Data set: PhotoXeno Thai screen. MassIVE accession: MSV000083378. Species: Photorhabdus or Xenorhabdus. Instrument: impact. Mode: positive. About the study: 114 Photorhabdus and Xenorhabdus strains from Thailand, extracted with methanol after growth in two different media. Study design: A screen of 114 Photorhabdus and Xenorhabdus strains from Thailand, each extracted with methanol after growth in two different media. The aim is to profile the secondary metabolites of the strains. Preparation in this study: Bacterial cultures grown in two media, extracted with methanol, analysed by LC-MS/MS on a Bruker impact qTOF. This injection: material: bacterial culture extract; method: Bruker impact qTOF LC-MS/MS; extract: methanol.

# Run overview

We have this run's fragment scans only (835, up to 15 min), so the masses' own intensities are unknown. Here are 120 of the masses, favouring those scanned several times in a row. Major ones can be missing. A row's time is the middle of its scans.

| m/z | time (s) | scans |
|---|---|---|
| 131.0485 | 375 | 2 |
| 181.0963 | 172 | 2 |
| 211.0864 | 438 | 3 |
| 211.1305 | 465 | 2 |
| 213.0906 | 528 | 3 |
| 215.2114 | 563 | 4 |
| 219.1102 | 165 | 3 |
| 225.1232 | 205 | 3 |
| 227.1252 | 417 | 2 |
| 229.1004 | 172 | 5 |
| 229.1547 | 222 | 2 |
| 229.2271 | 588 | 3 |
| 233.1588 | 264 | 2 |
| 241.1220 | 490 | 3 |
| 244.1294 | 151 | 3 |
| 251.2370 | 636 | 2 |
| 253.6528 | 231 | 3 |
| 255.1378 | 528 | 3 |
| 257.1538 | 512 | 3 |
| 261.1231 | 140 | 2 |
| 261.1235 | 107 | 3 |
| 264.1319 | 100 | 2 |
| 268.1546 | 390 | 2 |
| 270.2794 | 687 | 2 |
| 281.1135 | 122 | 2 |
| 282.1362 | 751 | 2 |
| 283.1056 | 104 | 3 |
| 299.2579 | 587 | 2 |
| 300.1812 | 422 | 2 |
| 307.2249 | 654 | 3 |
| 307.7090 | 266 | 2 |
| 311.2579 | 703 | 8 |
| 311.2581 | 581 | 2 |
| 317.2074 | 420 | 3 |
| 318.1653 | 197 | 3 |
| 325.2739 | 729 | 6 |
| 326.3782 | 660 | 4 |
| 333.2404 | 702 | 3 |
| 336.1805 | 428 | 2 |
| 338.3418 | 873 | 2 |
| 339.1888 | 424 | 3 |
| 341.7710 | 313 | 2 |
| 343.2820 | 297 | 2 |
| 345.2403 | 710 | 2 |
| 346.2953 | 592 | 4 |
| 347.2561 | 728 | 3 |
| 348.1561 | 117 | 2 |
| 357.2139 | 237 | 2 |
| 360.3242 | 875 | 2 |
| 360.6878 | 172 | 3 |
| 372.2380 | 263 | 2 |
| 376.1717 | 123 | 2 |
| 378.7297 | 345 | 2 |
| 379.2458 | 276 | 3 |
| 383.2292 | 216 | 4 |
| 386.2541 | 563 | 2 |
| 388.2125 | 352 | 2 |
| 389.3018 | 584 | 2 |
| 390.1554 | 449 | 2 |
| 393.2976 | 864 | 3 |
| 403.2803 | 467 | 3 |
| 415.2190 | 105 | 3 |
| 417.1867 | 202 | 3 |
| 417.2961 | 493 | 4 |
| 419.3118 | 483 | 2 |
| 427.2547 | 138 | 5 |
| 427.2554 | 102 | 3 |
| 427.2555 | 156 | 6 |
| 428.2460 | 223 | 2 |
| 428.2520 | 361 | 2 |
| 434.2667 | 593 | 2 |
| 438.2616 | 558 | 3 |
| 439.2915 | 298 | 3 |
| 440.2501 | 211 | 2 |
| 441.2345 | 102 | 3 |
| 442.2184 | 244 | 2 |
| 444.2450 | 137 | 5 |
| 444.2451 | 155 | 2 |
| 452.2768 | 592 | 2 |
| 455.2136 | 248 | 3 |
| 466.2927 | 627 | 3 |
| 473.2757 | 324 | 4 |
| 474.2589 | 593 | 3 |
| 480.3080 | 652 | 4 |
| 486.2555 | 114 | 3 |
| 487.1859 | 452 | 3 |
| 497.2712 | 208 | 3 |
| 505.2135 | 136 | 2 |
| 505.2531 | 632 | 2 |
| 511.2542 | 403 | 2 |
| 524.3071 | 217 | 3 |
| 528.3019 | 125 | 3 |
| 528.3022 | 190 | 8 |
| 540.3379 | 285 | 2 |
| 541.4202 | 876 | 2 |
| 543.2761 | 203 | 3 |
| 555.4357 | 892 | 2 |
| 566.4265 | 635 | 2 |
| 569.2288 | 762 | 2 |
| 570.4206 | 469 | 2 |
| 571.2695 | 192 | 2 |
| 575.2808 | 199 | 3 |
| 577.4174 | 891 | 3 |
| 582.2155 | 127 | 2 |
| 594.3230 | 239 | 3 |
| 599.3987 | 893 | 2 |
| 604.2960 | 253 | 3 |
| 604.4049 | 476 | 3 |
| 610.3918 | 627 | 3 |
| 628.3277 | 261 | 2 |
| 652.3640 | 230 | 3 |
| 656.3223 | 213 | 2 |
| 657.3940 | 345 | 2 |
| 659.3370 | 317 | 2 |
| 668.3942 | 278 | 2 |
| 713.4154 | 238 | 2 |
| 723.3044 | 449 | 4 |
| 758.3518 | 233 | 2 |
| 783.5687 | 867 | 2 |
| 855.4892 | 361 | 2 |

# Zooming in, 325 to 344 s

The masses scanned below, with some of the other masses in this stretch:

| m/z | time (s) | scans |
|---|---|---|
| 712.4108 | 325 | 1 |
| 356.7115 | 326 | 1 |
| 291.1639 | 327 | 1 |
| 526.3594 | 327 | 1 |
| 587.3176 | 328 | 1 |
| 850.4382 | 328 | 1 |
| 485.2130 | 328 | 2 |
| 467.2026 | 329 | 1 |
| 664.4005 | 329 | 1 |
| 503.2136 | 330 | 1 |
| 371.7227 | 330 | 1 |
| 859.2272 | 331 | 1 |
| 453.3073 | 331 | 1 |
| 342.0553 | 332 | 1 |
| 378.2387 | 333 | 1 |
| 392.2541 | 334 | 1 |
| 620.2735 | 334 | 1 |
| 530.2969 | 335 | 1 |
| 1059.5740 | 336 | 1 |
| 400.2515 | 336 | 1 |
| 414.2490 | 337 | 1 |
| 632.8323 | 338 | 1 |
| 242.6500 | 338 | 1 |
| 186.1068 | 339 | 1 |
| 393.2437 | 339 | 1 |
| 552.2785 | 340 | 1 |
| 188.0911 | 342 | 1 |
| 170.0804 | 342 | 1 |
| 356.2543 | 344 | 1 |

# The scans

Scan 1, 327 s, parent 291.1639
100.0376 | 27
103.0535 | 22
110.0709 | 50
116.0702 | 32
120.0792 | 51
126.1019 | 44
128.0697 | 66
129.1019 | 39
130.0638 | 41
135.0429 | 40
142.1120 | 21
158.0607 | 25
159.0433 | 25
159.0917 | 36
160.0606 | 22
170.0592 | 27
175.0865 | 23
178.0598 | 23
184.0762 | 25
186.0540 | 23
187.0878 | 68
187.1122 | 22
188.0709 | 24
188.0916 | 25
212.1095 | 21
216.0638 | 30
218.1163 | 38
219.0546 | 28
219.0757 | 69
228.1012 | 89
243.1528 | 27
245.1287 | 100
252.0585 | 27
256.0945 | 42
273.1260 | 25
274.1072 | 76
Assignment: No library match. No formula scored well. Fragments with one fitting formula: 116.0702 C5H10NO2+.

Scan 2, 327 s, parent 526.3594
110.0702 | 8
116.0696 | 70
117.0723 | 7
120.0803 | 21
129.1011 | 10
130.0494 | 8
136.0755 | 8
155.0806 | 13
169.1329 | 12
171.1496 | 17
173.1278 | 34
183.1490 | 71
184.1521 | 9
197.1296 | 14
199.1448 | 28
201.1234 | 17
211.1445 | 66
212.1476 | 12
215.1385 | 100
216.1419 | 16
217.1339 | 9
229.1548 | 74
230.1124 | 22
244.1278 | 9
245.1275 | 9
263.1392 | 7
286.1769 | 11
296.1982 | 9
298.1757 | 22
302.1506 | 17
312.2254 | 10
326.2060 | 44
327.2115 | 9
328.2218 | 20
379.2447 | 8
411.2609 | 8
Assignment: Ion C26H48N5O6+, likely [M+H]+ of C26H47N5O6; structure open.
Fragment ions: 110.0702: C5H8N3+; 116.0696: C5H10NO2+; 129.1011: C6H13N2O+; 130.0494: C5H8NO3+; 136.0755: C8H10NO+; 155.0806: C7H11N2O2+; 169.1329: C9H17N2O+; 171.1496: C9H19N2O+; 173.1278: C8H17N2O2+; 183.1490: C10H19N2O+; 201.1234: C9H17N2O3+; 215.1385: C10H19N2O3+; 217.1339: C13H17N2O+; 230.1124: C9H16N3O4+; 244.1278: C10H18N3O4+; 245.1275: C14H17N2O2+; 296.1982: C15H26N3O3+; 298.1757: C14H24N3O4+; 326.2060: C16H28N3O4+; 328.2218: C16H30N3O4+

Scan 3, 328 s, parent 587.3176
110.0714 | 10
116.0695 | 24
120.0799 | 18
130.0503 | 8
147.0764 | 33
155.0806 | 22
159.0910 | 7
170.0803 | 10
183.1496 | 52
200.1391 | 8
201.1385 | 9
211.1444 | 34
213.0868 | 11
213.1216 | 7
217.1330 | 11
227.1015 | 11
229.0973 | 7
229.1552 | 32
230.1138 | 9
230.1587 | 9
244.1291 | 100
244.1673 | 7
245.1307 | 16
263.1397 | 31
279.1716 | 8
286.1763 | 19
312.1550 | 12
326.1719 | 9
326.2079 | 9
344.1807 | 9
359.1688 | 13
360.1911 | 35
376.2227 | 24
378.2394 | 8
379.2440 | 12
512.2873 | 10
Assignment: Ion C29H43N6O7+, likely [M+H]+ of C29H42N6O7; structure open. Class: Polypeptides. A better scan would help confirm this.
Fragment ions: 110.0714: C5H8N3+; 116.0695: C5H10NO2+; 130.0503: C5H8NO3+; 147.0764: C5H11N2O3+; 155.0806: C7H11N2O2+; 159.0910: C10H11N2+; 170.0803: C8H12NO3+; 183.1496: C10H19N2O+; 200.1391: C9H18N3O2+; 201.1385: C13H17N2+; 213.1216: C10H17N2O3+; 217.1330: C13H17N2O+; 244.1673: C16H22NO+; 512.2873: C27H38N5O5+ (loss of C2H5NO2)

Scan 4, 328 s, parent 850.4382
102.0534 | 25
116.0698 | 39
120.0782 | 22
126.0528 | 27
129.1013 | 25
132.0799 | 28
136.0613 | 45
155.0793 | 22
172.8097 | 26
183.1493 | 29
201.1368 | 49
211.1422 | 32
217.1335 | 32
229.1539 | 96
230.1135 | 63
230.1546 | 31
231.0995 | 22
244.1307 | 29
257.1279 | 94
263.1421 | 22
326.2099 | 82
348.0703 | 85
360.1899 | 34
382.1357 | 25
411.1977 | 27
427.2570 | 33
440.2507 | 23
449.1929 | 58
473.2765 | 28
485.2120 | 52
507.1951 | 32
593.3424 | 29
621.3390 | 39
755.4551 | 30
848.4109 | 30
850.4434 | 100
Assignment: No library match. No formula scored well. Fragments with one fitting formula: 116.0698 C5H10NO2+, 102.0534 C4H8NO2+.

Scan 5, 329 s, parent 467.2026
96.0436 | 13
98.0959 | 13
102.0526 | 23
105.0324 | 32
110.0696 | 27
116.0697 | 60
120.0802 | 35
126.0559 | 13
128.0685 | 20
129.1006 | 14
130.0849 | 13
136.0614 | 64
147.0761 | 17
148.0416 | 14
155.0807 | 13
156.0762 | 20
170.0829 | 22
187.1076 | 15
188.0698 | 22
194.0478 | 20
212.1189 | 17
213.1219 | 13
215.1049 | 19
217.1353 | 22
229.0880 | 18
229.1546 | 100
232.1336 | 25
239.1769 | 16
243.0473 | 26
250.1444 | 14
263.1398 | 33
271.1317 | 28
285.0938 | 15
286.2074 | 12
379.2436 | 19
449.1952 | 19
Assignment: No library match. Tentative formulas, best first: C23H32KN4O4+ 0.65. If right, neutral C23H32N4O4, [M+K]+. Under C23H32KN4O4+: assigned product ions: 449.1952 C23H30KN4O3+, 232.1336 C14H18NO2+, 217.1353 C13H22K+, 188.0698 C11H10NO2+, 187.1076 C8H15N2O3+, 147.0761 C5H11N2O3+, 136.0614 C4H10NO4+, 130.0849 C6H12NO2+, 129.1006 C6H13N2O+, 126.0559 C6H8NO2+, 116.0697 C5H10NO2+, 110.0696 C5H8N3+, 105.0324 C7H5O+, 98.0959 C6H12N+, 96.0436 C5H6NO+. Mass differences fit H2O to 449.1952.

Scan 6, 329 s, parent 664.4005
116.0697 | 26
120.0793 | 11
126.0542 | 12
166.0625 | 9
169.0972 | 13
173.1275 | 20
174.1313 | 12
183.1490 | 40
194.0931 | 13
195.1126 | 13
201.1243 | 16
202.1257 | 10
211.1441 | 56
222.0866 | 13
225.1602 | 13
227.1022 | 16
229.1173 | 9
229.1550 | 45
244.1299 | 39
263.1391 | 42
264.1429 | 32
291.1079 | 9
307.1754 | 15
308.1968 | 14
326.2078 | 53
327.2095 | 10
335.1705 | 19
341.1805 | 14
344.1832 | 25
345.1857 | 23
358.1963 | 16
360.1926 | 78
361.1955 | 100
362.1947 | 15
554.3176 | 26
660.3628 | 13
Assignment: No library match. No formula scored well. Fragments with one fitting formula: 116.0697 C5H10NO2+.

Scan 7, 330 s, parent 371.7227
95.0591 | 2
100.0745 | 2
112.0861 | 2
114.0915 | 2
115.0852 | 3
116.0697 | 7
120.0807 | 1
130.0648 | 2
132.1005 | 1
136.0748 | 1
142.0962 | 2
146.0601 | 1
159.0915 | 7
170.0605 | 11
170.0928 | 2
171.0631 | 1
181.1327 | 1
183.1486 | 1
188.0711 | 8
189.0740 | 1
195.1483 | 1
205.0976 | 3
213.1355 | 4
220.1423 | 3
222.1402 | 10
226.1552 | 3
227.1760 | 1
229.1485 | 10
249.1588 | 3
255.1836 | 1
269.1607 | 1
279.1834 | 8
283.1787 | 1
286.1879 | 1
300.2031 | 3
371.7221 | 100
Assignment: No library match. No formula scored well. Fragments with one fitting formula: 116.0697 C5H10NO2+, 115.0852 C5H11N2O+.

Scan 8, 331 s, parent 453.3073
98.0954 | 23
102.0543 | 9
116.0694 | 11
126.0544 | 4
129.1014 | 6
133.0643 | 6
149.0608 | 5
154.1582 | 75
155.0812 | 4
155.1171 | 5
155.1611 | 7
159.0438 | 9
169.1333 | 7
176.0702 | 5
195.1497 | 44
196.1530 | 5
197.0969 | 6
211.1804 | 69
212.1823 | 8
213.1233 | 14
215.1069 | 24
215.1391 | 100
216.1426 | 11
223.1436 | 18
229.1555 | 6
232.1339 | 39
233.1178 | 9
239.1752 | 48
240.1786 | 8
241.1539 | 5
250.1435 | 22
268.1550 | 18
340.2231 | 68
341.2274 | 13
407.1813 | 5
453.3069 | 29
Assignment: Ion C23H41N4O5+, likely [M+H]+ of C23H40N4O5; structure open.
Fragment ions: 98.0954: C6H12N+; 102.0543: C4H8NO2+; 116.0694: C5H10NO2+; 126.0544: C6H8NO2+; 129.1014: C6H13N2O+; 133.0643: C9H9O+; 154.1582: C10H20N+; 155.0812: C7H11N2O2+; 155.1171: C8H15N2O+; 159.0438: C10H7O2+; 169.1333: C9H17N2O+; 176.0702: C10H10NO2+; 195.1497: C11H19N2O+; 197.0969: C14H13O+; 211.1804: C12H23N2O+; 213.1233: C10H17N2O3+; 215.1069: C14H15O2+; 215.1391: C10H19N2O3+; 223.1436: C12H19N2O2+; 232.1339: C14H18NO2+; 233.1178: C14H17O3+; 241.1539: C12H21N2O3+; 250.1435: C14H20NO3+; 268.1550: C14H22NO4+; 453.3069: C23H41N4O5+ (precursor)

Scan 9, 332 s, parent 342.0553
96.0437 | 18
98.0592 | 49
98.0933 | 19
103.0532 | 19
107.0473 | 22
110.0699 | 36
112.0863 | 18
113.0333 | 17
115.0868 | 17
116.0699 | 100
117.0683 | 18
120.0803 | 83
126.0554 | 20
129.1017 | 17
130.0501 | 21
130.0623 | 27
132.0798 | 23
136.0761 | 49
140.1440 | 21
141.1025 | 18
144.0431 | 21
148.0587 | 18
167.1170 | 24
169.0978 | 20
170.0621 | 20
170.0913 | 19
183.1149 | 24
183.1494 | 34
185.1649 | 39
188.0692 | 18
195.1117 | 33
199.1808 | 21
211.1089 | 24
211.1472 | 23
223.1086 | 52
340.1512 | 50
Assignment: Ion formula probably C16H12N3O4S+. A better scan would help confirm this.

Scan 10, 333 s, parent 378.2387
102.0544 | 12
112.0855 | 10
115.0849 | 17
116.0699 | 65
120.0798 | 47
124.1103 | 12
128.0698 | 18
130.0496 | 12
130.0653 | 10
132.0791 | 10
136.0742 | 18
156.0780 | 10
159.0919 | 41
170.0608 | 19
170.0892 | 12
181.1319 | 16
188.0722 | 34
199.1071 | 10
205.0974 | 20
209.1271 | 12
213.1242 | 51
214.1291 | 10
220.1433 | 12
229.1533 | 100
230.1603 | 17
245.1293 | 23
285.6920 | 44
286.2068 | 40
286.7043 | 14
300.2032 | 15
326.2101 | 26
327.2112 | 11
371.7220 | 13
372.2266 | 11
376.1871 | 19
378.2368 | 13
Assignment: Ion C20H32N3O4+, likely [M+H]+ of C20H31N3O4; structure open. A better scan would help confirm this.
Candidates for C20H31N3O4 [M+H]+, with the chance of each: CCCCC(=O)NC(Cc1ccccc1)C(=O)NC(CCCCN)C(=O)O (in silico) (0.06); CC(C)CC(=O)NC(Cc1ccccc1)C(=O)NC(CCCCN)C(=O)O (in silico) (0.05); not listed (0.89)
Fragment ions: 102.0544: C4H8NO2+; 112.0855: C5H10N3+; 115.0849: C5H11N2O+; 116.0699: C5H10NO2+; 124.1103: C8H14N+; 128.0698: C6H10NO2+; 130.0496: C5H8NO3+; 130.0653: C9H8N+; 132.0791: C9H10N+; 136.0742: C8H10NO+; 156.0780: C11H10N+; 159.0919: C10H11N2+; 170.0608: C11H8NO+; 181.1319: C10H17N2O+; 199.1071: C9H15N2O3+; 205.0974: C11H13N2O2+; 209.1271: C11H17N2O2+; 220.1433: C12H18N3O+; 229.1533: C11H21N2O3+; 300.2032: C18H26N3O+ (loss of C2H6O3); 378.2368: C20H32N3O4+ (precursor)

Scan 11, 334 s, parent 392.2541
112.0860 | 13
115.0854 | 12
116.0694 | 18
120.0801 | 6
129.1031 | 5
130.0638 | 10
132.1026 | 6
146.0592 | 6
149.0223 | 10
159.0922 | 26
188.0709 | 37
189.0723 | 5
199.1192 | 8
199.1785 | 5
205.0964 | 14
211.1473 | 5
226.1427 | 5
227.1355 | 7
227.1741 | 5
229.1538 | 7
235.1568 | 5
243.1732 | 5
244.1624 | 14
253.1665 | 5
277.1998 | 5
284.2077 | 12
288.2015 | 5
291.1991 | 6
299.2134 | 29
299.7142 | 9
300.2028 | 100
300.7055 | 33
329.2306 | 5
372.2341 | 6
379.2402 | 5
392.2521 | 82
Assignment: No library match. No formula scored well. Fragments with one fitting formula: 129.1031 C6H13N2O+, 116.0694 C5H10NO2+, 115.0854 C5H11N2O+.

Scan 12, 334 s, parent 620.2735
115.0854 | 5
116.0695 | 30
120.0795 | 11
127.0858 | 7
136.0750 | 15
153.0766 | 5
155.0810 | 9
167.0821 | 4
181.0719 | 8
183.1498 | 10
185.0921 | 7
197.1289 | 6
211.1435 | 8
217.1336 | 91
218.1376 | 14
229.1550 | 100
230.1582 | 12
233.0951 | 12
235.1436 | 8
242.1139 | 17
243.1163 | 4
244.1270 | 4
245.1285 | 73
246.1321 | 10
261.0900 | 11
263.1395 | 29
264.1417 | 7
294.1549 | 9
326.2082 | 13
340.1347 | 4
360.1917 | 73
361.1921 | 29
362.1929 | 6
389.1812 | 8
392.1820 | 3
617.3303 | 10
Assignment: Ion C29H42N5O8S+, likely [M+H]+ of C29H41N5O8S; structure open. Class: Polypeptides.
Candidates for C29H41N5O8S [M+H]+, with the chance of each: CSCCC(NC(=O)C(N)CCC(=O)O)C(=O)N1CCCC1C(=O)NC(Cc1ccccc1)C(=O)N1CCCC1C(=O)O (in silico) (0.21); not listed (0.79)
Fragment ions: 115.0854: C5H11N2O+; 116.0695: C5H10NO2+; 127.0858: C6H11N2O+; 136.0750: C8H10NO+; 155.0810: C7H11N2O2+; 181.0719: C7H9N4O2+; 183.1498: C10H19N2O+; 185.0921: C8H13N2O3+; 197.1289: C10H17N2O2+; 211.1435: C11H19N2O2+

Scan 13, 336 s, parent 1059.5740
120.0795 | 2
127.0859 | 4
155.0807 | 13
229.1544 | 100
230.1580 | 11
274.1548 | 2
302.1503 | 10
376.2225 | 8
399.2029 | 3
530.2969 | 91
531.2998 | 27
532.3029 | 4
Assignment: Composition C54H79N10O12+; not identified further.

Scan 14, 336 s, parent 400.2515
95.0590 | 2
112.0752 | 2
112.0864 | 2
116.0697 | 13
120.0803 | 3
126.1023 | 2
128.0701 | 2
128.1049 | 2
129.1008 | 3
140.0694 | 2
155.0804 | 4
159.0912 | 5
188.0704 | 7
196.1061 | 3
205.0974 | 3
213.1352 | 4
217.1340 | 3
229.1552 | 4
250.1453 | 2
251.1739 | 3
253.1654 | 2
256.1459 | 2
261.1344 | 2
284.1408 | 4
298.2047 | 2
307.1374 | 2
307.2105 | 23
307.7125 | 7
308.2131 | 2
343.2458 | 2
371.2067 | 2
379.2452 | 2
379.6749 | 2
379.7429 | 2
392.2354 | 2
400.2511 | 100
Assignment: Reads as metal adduct ion.

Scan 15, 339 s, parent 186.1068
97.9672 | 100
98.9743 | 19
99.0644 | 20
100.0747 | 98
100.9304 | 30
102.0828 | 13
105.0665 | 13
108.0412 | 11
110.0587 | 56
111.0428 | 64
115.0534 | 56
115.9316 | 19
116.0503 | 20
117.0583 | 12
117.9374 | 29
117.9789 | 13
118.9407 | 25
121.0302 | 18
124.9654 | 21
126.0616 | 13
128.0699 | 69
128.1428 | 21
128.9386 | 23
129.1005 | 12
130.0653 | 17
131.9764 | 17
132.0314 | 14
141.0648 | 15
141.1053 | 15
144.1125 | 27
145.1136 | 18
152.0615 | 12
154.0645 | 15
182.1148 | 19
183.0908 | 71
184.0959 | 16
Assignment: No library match. No formula scored well. Fragments with one fitting formula: 99.0644 C3H7N4+.

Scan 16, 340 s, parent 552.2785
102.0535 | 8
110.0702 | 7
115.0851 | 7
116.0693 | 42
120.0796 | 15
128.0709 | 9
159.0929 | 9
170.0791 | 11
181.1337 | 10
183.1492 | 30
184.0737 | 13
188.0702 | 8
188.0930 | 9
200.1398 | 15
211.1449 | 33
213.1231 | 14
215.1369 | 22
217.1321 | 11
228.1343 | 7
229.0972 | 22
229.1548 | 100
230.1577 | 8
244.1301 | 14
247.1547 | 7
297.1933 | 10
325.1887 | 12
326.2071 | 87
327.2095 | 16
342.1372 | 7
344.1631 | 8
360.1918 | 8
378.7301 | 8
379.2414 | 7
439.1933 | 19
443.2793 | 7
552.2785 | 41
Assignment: Ion C27H39N5NaO6+, likely [M+Na]+ of C27H39N5O6; structure open. Another ion of the same compound would help confirm this.
Fragment ions: 102.0535: C4H8NO2+; 110.0702: C5H8N3+; 115.0851: C5H11N2O+; 116.0693: C5H10NO2+; 128.0709: C6H10NO2+; 181.1337: C10H17N2O+; 183.1492: C10H19N2O+; 188.0702: C11H10NO2+; 188.0930: C9H10N5+; 344.1631: C21H23NNaO2+; 552.2785: C27H39N5NaO6+ (precursor)

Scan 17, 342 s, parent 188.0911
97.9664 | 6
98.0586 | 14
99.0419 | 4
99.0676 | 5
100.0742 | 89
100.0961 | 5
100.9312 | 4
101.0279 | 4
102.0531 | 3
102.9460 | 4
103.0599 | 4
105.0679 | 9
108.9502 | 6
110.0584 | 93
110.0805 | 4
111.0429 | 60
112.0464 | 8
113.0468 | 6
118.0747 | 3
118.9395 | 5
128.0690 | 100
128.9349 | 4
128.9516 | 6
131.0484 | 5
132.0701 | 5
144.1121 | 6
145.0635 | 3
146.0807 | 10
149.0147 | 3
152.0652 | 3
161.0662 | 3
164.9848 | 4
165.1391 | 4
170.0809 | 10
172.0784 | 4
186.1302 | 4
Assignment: Composition C8H14NO4+; not identified further.
Fragment ions: 98.0586: C5H8NO+ (loss of C3H6O3); 100.0742: C5H10NO+ (loss of C3H4O3); 110.0584: C6H8NO+ (loss of C2H6O3); 111.0429: C6H7O2+ (loss of C2H7NO2); 128.0690: C6H10NO2+ (loss of C2H4O2); 146.0807: C6H12NO3+ (loss of C2H2O); 170.0809: C8H12NO3+ (loss of H2O)

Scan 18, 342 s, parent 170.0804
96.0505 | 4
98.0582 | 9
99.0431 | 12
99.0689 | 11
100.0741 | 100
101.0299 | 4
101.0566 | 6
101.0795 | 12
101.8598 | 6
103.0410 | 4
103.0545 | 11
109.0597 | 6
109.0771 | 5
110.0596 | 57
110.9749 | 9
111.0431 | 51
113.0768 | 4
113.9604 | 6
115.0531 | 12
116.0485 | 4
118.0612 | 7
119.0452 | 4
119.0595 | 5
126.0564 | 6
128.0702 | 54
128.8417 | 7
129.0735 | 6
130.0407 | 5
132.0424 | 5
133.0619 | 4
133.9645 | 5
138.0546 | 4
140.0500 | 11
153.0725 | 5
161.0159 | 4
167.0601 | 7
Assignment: Ion C8H12NO3+, likely [M+H]+ of C8H11NO3; structure open.
Fragment ions: 98.0582: C5H8NO+ (loss of C3H4O2); 99.0431: C5H7O2+ (loss of C3H5NO); 100.0741: C5H10NO+ (loss of C3H2O2); 110.0596: C6H8NO+ (loss of C2H4O2); 111.0431: C6H7O2+ (loss of C2H5NO); 128.0702: C6H10NO2+ (loss of C2H2O); 138.0546: C7H8NO2+ (loss of CH4O)

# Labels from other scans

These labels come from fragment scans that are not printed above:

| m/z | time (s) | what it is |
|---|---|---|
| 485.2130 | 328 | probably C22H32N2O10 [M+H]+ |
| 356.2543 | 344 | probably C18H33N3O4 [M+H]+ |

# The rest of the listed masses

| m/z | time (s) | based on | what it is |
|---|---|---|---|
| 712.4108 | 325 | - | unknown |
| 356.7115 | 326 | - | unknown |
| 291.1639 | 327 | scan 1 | unknown |
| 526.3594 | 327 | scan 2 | probably C26H47N5O6 [M+H]+ |
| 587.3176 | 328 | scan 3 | probably C29H42N6O7 [M+H]+ |
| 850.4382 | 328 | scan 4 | unknown |
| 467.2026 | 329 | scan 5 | unknown |
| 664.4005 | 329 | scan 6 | unknown |
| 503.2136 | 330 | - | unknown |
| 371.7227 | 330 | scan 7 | unknown |
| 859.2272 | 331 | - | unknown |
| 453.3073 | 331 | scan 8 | probably C23H40N4O5 [M+H]+ |
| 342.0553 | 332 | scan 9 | tentatively C16H12N3O4S+ |
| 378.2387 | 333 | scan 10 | probably C20H31N3O4 [M+H]+ |
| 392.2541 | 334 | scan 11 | unknown |
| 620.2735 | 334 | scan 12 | probably C29H41N5O8S [M+H]+ |
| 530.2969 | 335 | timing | probably [M+H]+ of the molecule that gives 552.2785 (C27H39N5O6) |
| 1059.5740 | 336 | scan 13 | probably C54H79N10O12+ |
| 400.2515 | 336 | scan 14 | probably a metal adduct ion |
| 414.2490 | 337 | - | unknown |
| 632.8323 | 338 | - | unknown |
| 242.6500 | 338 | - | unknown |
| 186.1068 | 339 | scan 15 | unknown |
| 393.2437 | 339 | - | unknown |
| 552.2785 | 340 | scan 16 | probably C27H39N5O6 [M+Na]+ |
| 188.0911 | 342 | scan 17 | C8H14NO4+ |
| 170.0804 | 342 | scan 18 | probably C8H11NO3 [M+H]+ |

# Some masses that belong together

- At 340 s, 2 masses probably come from one molecule, C27H39N5O6: 552.2785 [M+Na]+ and 530.2969 [M+H]+.